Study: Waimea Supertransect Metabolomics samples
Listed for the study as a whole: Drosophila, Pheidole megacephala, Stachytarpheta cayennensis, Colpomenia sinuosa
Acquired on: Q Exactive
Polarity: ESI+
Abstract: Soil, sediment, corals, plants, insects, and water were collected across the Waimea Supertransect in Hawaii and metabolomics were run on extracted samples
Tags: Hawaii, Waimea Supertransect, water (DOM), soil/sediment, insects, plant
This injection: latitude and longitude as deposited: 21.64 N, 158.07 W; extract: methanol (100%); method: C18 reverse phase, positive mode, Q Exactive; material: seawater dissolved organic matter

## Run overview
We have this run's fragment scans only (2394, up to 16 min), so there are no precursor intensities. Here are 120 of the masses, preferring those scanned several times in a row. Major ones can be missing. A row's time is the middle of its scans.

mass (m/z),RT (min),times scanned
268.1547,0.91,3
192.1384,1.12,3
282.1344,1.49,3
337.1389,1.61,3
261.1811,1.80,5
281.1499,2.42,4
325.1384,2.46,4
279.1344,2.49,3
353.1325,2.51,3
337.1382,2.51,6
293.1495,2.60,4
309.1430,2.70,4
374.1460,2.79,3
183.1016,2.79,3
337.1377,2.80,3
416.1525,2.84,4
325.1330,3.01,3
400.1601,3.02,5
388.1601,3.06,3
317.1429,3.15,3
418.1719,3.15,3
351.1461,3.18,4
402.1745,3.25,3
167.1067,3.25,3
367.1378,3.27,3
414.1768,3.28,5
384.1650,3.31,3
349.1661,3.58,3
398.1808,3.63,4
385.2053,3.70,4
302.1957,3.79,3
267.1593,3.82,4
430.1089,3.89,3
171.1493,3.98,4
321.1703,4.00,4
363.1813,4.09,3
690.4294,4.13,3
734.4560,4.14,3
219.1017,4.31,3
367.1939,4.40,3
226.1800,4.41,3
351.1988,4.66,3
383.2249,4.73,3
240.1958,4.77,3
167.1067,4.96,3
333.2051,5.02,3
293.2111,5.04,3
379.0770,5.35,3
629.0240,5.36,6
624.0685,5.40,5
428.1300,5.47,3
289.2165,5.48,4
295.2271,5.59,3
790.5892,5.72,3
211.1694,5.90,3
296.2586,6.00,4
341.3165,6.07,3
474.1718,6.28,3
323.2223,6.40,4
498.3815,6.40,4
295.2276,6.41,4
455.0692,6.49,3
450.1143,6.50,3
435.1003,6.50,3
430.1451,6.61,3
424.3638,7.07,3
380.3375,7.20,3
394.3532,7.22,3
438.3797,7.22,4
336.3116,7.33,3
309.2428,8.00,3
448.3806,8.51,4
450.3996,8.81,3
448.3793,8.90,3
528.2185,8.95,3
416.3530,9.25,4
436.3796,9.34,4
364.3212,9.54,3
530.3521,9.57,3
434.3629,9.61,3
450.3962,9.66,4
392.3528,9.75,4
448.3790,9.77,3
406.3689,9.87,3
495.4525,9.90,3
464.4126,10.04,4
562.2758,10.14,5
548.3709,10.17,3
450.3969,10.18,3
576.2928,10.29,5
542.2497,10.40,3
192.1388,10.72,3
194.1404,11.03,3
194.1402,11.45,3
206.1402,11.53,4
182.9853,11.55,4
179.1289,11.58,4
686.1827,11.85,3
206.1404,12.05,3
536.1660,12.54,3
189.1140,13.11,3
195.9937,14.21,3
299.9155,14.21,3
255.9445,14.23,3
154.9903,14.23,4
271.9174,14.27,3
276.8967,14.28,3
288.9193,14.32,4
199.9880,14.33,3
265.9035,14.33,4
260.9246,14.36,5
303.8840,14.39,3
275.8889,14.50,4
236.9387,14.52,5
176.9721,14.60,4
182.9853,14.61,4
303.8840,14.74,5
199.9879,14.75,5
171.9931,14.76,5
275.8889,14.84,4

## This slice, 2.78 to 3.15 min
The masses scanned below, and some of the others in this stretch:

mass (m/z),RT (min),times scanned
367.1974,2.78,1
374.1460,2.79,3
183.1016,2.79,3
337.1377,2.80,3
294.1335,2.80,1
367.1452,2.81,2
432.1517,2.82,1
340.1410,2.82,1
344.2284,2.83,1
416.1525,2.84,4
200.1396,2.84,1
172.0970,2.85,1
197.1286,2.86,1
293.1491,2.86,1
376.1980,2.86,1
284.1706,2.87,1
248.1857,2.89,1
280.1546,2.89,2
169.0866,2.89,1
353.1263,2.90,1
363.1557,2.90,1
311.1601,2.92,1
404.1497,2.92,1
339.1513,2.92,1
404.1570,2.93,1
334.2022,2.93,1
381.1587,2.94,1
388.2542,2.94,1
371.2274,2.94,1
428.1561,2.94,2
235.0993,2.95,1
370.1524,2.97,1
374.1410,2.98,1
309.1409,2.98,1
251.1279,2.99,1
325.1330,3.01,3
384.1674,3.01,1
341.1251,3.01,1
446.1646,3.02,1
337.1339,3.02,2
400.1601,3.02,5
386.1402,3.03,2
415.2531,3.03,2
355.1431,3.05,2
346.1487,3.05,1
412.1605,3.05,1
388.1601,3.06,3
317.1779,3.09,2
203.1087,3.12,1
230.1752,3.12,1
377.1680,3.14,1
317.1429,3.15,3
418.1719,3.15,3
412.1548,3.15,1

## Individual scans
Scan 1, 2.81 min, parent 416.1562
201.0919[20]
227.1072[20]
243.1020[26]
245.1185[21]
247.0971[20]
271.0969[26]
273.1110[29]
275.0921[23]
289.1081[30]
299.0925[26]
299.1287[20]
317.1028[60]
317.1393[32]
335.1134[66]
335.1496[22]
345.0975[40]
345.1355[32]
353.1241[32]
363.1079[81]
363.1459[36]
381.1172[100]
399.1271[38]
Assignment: Ion C18H26NO10+, likely [M+NH4]+ of C18H22O10; structure open. Confidence 0.98.
Annotated peaks: 201.0919 = C13H13O2+; 227.1072 = C15H15O2+; 243.1020 = C15H15O3+; 245.1185 = C15H17O3+; 247.0971 = C14H15O4+; 271.0969 = C16H15O4+; 275.0921 = C15H15O5+; 289.1081 = C16H17O5+; 299.0925 = C17H15O5+; 317.1028 = C17H17O6+; 335.1134 = C17H19O7+; 345.0975 = C18H17O7+; 353.1241 = C17H21O8+ (loss of CH5NO2); 363.1079 = C18H19O8+ (loss of 2 H2O + NH3)

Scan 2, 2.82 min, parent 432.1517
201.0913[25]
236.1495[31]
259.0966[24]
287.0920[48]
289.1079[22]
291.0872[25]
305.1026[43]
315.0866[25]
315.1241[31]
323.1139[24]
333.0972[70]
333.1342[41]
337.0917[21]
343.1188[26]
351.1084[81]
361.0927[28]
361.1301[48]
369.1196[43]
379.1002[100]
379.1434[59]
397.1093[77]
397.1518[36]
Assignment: Ion formula C18H26NO11+; adduct and structure open. Confidence 0.95.
Annotated peaks: 201.0913 = C13H13O2+; 236.1495 = C10H22NO5+; 259.0966 = C15H15O4+; 287.0920 = C16H15O5+; 289.1079 = C16H17O5+; 291.0872 = C15H15O6+; 305.1026 = C16H17O6+; 315.0866 = C17H15O6+; 323.1139 = C16H19O7+; 333.0972 = C17H17O7+; 351.1084 = C17H19O8+; 361.0927 = C18H17O8+; 369.1196 = C17H21O9+ (loss of CH5NO2)

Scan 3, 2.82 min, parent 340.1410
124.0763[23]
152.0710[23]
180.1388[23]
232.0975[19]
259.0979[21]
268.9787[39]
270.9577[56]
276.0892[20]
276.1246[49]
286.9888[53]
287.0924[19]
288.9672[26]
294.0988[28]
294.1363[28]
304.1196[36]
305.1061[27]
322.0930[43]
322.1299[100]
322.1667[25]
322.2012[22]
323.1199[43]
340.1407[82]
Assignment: Ion formula probably C17H18N5O3+. Confidence 0.66.
Annotated peaks: 124.0763 = C7H10NO+; 152.0710 = C8H10NO2+; 232.0975 = C13H14NO3+; 259.0979 = C16H11N4+; 276.0892 = C15H10N5O+; 276.1246 = C16H14N5+ (loss of CH2O2 + H2O); 294.0988 = C15H12N5O2+ (loss of C2H6O); 294.1363 = C16H16N5O+ (loss of CH2O2); 304.1196 = C17H14N5O+ (loss of 2 H2O); 322.1299 = C17H16N5O2+ (loss of H2O); 340.1407 = C17H18N5O3+ precursor

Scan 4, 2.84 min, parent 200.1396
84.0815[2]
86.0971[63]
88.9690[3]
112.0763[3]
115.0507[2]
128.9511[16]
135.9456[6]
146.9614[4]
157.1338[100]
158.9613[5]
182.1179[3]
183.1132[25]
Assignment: [M+H]+ of C9H17N3O2; a weak lead is (1-oxo-1-piperidin-1-ylpropan-2-yl)urea, CC(NC(N)=O)C(=O)N1CCCCC1 or something close to it. Confidence 0.50. Likely class: Carboxylic acids and derivatives.
Annotated peaks: 86.0971 = C5H12N+; 157.1338 = C8H17N2O+ (loss of HNCO); 183.1132 = C9H15N2O2+ (loss of NH3)
Ranked candidates for C9H17N3O2 [M+H]+: (1-oxo-1-piperidin-1-ylpropan-2-yl)urea, CC(NC(N)=O)C(=O)N1CCCCC1: 0.36; something else: 0.64

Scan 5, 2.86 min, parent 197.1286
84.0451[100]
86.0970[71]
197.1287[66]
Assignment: [M+H]+ of C10H16N2O2; best candidate, uncertain: Fasoracetam, O=C1CCC(C(=O)N2CCCCC2)N1. Confidence 0.58. Likely class: Carboxylic acids and derivatives.
Annotated peaks: 84.0451 = C4H6NO+; 86.0970 = C5H12N+; 197.1287 = C10H17N2O2+ precursor
Ranked candidates for C10H16N2O2 [M+H]+: Fasoracetam, O=C1CCC(C(=O)N2CCCCC2)N1: 0.58; something else: 0.42

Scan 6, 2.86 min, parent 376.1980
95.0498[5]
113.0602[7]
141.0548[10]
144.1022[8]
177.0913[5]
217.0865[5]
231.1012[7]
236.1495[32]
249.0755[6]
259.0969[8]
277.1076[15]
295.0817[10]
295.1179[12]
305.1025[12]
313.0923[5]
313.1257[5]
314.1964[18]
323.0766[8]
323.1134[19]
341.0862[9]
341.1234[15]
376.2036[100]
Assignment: Small ions: 113.0602 C6H9O2+, 95.0498 C6H7O+. No confident formula. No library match.

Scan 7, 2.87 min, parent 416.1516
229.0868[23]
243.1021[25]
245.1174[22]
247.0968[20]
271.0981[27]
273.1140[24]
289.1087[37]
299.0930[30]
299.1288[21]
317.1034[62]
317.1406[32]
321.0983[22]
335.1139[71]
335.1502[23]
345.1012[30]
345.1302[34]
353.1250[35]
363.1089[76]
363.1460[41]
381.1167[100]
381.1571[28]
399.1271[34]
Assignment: Precursor loses NH3 to 399.1271, H2O + NH3 to 381.1167. No confident formula. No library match.

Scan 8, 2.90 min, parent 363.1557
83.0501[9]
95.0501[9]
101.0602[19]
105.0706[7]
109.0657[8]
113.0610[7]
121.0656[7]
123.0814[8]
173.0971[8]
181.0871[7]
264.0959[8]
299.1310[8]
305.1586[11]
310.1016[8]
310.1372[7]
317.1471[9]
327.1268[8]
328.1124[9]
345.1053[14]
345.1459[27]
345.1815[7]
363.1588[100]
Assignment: Precursor loses H2O to 345.1459. Small ions: 123.0814 C8H11O+, 121.0656 C8H9O+, 109.0657 C7H9O+, 105.0706 C8H9+, 101.0602 C5H9O2+, 95.0501 C6H7O+, 83.0501 C5H7O+. No confident formula. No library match.

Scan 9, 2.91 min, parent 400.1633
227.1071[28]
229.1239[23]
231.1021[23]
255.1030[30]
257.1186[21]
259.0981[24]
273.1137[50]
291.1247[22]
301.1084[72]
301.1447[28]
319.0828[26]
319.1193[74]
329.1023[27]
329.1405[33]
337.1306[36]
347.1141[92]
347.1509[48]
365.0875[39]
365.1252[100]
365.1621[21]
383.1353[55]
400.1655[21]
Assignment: No confident formula. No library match.

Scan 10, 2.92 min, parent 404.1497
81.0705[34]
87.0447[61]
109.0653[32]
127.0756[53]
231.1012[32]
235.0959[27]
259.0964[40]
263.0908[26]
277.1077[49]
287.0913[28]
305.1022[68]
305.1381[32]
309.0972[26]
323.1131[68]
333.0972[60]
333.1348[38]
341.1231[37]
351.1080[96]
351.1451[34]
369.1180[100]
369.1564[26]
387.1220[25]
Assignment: Reads as metal adduct ion. Confidence 0.74.

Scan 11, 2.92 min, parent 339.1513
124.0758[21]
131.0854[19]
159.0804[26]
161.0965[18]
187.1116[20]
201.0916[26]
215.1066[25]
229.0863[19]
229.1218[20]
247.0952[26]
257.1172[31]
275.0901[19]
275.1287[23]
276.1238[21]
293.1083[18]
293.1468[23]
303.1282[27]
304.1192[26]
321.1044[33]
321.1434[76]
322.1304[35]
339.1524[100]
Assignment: Precursor loses CH2O2 to 293.1468. Small ions: 131.0854 C10H11+. No confident formula. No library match.

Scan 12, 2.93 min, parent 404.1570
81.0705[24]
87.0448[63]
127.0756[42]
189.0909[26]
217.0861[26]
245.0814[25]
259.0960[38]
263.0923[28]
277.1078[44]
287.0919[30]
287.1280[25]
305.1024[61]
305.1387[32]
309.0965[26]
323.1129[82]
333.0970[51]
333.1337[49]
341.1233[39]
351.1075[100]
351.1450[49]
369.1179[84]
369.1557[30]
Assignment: Reads as metal adduct ion. Confidence 0.72.

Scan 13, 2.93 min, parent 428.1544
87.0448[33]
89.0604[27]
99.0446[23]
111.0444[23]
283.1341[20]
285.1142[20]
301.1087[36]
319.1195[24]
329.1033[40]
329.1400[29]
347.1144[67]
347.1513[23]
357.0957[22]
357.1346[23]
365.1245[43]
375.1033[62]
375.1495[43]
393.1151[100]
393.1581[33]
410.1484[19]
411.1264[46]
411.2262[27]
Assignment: Ion C19H26NO10+, likely [M+NH4]+ of C19H22O10; structure open. Confidence 0.88.
Annotated peaks: 87.0448 = C4H7O2+; 89.0604 = C4H9O2+; 99.0446 = C5H7O2+; 111.0444 = C6H7O2+; 283.1341 = C18H19O3+; 285.1142 = C17H17O4+; 301.1087 = C17H17O5+; 319.1195 = C17H19O6+; 329.1033 = C18H17O6+; 347.1144 = C18H19O7+; 365.1245 = C18H21O8+ (loss of CH5NO2)

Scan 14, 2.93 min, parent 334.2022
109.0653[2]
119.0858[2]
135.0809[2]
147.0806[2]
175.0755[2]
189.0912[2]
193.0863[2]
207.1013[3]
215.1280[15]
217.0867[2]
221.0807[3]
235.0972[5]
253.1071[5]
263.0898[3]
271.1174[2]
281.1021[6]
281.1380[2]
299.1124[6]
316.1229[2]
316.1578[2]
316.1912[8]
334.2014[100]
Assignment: Ion C19H28NO4+, likely [M+H]+ of C19H27NO4; structure open. Confidence 0.77.
Annotated peaks: 109.0653 = C7H9O+; 119.0858 = C9H11+; 135.0809 = C9H11O+; 147.0806 = C10H11O+; 175.0755 = C11H11O2+; 189.0912 = C12H13O2+; 193.0863 = C11H13O3+; 215.1280 = C11H19O4+; 217.0867 = C13H13O3+; 235.0972 = C13H15O4+ (loss of C6H13N); 316.1912 = C19H26NO3+ (loss of H2O); 334.2014 = C19H28NO4+ precursor

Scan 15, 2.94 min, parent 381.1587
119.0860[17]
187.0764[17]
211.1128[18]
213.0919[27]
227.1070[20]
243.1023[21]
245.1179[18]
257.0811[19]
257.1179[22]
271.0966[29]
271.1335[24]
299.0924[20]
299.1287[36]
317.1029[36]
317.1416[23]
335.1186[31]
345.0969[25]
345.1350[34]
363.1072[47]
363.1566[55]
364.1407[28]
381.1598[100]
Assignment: Precursor loses C2H6O to 335.1186. Small ions: 119.0860 C9H11+. No confident formula. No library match.

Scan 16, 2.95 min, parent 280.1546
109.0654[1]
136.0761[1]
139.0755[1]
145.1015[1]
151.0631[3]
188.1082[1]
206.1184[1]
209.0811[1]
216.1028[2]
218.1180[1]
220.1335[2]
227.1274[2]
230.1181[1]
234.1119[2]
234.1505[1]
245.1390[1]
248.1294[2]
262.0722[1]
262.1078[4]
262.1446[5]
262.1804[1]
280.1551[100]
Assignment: Ion formula C15H22NO4+; adduct and structure open. Confidence 0.98.
Annotated peaks: 109.0654 = C7H9O+; 136.0761 = C8H10NO+; 139.0755 = C8H11O2+; 145.1015 = C11H13+; 151.0631 = C8H9NO2+•; 188.1082 = C12H14NO+ (loss of C3H8O3); 206.1184 = C12H16NO2+ (loss of C3H6O2); 209.0811 = C11H13O4+ (loss of C4H9N); 216.1028 = C13H14NO2+; 218.1180 = C13H16NO2+ (loss of C2H6O2); 220.1335 = C13H18NO2+ (loss of C2H4O2); 230.1181 = C14H16NO2+; 234.1505 = C14H20NO2+ (loss of CH2O2); 248.1294 = C14H18NO3+ (loss of CH4O); 262.1446 = C15H20NO3+ (loss of H2O); 280.1551 = C15H22NO4+ precursor

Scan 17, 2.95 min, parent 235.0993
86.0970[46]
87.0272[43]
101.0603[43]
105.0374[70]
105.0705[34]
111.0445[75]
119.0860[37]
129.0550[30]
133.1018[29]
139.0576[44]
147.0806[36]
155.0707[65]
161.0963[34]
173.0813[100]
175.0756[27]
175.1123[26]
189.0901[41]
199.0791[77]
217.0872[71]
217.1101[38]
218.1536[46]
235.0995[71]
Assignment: Precursor loses 2 H2O to 199.0791. Small ions: 133.1018 C10H13+, 129.0550 C6H9O3+, 119.0860 C9H11+, 105.0705 C8H9+, 101.0603 C5H9O2+. No confident formula. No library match.

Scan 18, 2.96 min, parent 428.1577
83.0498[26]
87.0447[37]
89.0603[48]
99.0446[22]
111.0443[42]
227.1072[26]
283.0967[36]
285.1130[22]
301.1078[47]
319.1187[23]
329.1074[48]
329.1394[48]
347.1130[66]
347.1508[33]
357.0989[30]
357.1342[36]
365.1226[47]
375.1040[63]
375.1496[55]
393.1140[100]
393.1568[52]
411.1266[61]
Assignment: Ion C19H26NO10+, likely [M+NH4]+ of C19H22O10; structure open. Confidence 0.87.
Annotated peaks: 83.0498 = C5H7O+; 87.0447 = C4H7O2+; 89.0603 = C4H9O2+; 99.0446 = C5H7O2+; 111.0443 = C6H7O2+; 227.1072 = C15H15O2+; 283.0967 = C17H15O4+; 285.1130 = C17H17O4+; 301.1078 = C17H17O5+; 319.1187 = C17H19O6+; 347.1130 = C18H19O7+; 357.0989 = C19H17O7+

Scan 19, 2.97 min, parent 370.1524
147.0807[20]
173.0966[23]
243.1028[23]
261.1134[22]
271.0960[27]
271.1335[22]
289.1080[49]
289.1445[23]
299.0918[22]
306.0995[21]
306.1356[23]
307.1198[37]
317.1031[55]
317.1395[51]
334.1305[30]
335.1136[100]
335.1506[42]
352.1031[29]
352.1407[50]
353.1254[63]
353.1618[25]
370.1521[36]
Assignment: No confident formula. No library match.

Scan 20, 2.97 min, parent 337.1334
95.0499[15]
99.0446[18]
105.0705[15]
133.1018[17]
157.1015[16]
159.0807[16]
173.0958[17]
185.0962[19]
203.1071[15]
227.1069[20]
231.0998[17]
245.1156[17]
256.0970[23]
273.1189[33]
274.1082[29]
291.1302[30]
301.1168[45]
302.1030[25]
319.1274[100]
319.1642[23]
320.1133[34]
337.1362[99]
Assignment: Precursor loses CH2O2 + H2O to 273.1189. Small ions: 157.1015 C12H13+, 133.1018 C10H13+, 105.0705 C8H9+, 99.0446 C5H7O2+, 95.0499 C6H7O+. No confident formula. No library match.

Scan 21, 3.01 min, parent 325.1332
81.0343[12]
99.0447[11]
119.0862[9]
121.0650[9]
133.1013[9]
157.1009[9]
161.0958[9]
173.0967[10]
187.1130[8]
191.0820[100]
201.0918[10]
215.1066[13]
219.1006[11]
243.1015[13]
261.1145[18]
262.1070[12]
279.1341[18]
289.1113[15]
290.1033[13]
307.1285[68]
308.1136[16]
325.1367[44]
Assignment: Small ions: 133.1013 C10H13+, 119.0862 C9H11+, 99.0447 C5H7O2+, 81.0343 C5H5O+. No confident formula. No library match.

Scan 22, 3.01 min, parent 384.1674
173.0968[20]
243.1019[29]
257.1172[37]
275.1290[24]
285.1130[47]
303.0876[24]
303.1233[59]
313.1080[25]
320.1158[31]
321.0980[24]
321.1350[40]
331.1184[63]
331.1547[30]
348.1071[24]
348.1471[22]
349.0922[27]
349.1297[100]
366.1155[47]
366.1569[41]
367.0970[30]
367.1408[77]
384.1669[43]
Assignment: Ion formula C18H26NO8+; adduct and structure open. Confidence 1.00.
Annotated peaks: 173.0968 = C12H13O+; 243.1019 = C15H15O3+; 257.1172 = C16H17O3+; 275.1290 = C16H19O4+; 285.1130 = C17H17O4+; 303.0876 = C16H15O6+; 303.1233 = C17H19O5+; 313.1080 = C18H17O5+; 321.0980 = C16H17O7+; 321.1350 = C17H21O6+ (loss of CH5NO2); 331.1184 = C18H19O6+ (loss of 2 H2O + NH3); 348.1471 = C18H22NO6+ (loss of 2 H2O); 349.1297 = C18H21O7+ (loss of H2O + NH3); 366.1569 = C18H24NO7+ (loss of H2O); 367.1408 = C18H23O8+ (loss of NH3); 384.1669 = C18H26NO8+ precursor

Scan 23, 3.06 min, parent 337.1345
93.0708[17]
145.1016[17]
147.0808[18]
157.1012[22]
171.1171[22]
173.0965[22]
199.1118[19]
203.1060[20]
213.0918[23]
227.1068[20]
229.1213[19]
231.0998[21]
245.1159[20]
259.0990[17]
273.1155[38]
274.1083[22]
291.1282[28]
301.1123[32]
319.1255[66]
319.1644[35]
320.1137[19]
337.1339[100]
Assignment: Precursor loses H2O to 319.1255. Small ions: 171.1171 C13H15+, 157.1012 C12H13+, 145.1016 C11H13+, 93.0708 C7H9+. No confident formula. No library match.

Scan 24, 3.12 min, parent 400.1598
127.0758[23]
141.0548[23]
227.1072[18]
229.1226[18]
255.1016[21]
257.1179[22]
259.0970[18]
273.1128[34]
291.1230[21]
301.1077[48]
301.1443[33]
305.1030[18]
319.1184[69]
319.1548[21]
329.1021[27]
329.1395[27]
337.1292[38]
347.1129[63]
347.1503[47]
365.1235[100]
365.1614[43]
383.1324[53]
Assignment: Ion C18H26NO9+, likely [M+NH4]+ of C18H22O9; structure open. Confidence 0.97.
Annotated peaks: 127.0758 = C7H11O2+; 141.0548 = C7H9O3+; 227.1072 = C15H15O2+; 229.1226 = C15H17O2+; 255.1016 = C16H15O3+; 257.1179 = C16H17O3+; 259.0970 = C15H15O4+; 273.1128 = C16H17O4+; 291.1230 = C16H19O5+; 301.1077 = C17H17O5+; 305.1030 = C16H17O6+; 319.1184 = C17H19O6+; 329.1021 = C18H17O6+; 337.1292 = C17H21O7+ (loss of CH5NO2); 347.1129 = C18H19O7+ (loss of 2 H2O + NH3); 365.1235 = C18H21O8+ (loss of H2O + NH3)

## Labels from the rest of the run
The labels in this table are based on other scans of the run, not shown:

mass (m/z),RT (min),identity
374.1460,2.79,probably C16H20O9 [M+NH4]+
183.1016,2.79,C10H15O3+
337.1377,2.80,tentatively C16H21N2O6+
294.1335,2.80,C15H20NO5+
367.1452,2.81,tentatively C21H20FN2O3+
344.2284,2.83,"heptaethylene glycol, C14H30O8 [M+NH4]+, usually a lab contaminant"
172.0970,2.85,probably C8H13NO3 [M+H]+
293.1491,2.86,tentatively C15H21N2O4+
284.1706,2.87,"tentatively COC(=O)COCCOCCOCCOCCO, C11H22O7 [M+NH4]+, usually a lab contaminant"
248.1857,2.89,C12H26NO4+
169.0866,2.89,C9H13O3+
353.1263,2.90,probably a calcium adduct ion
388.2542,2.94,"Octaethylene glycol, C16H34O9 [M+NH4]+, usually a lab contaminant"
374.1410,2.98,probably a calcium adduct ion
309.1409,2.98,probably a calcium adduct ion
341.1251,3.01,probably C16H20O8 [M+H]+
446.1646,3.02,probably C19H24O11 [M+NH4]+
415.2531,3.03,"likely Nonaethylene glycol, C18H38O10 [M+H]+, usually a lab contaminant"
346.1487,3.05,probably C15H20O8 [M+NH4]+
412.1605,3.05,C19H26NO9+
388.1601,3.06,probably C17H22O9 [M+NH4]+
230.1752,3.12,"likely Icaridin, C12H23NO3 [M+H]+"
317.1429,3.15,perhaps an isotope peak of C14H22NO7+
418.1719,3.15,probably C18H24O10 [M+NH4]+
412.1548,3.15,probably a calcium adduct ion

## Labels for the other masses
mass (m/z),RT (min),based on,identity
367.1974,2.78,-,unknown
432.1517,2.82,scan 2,C18H26NO11+
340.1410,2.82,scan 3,tentatively C17H18N5O3+
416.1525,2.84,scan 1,probably C18H22O10 [M+NH4]+
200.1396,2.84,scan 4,"tentatively (1-oxo-1-piperidin-1-ylpropan-2-yl)urea or an isomer, C9H17N3O2 [M+H]+"
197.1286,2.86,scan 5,"tentatively Fasoracetam, C10H16N2O2 [M+H]+"
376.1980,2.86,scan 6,unknown
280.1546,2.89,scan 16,C15H22NO4+
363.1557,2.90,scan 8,unknown
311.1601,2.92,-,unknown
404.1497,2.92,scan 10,probably a metal adduct ion
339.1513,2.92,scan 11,unknown
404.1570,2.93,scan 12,probably a metal adduct ion
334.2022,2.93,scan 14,probably C19H27NO4 [M+H]+
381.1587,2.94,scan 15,unknown
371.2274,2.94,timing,"probably [M+H]+ of the molecule that gives 388.2542 (Octaethylene glycol), usually a lab contaminant"
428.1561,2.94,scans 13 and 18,probably C19H22O10 [M+NH4]+
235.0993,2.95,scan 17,unknown
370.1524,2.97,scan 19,unknown
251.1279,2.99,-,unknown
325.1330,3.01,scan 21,unknown
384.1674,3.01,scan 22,C18H26NO8+
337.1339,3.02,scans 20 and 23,unknown
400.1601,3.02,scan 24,probably C18H22O9 [M+NH4]+
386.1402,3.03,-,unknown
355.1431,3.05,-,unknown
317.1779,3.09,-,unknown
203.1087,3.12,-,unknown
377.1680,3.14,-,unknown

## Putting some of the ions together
- At 2.94 min, 2 masses probably come from one molecule, Octaethylene glycol (C16H34O9), usually a lab contaminant: 388.2542 [M+NH4]+ and 371.2274 [M+H]+.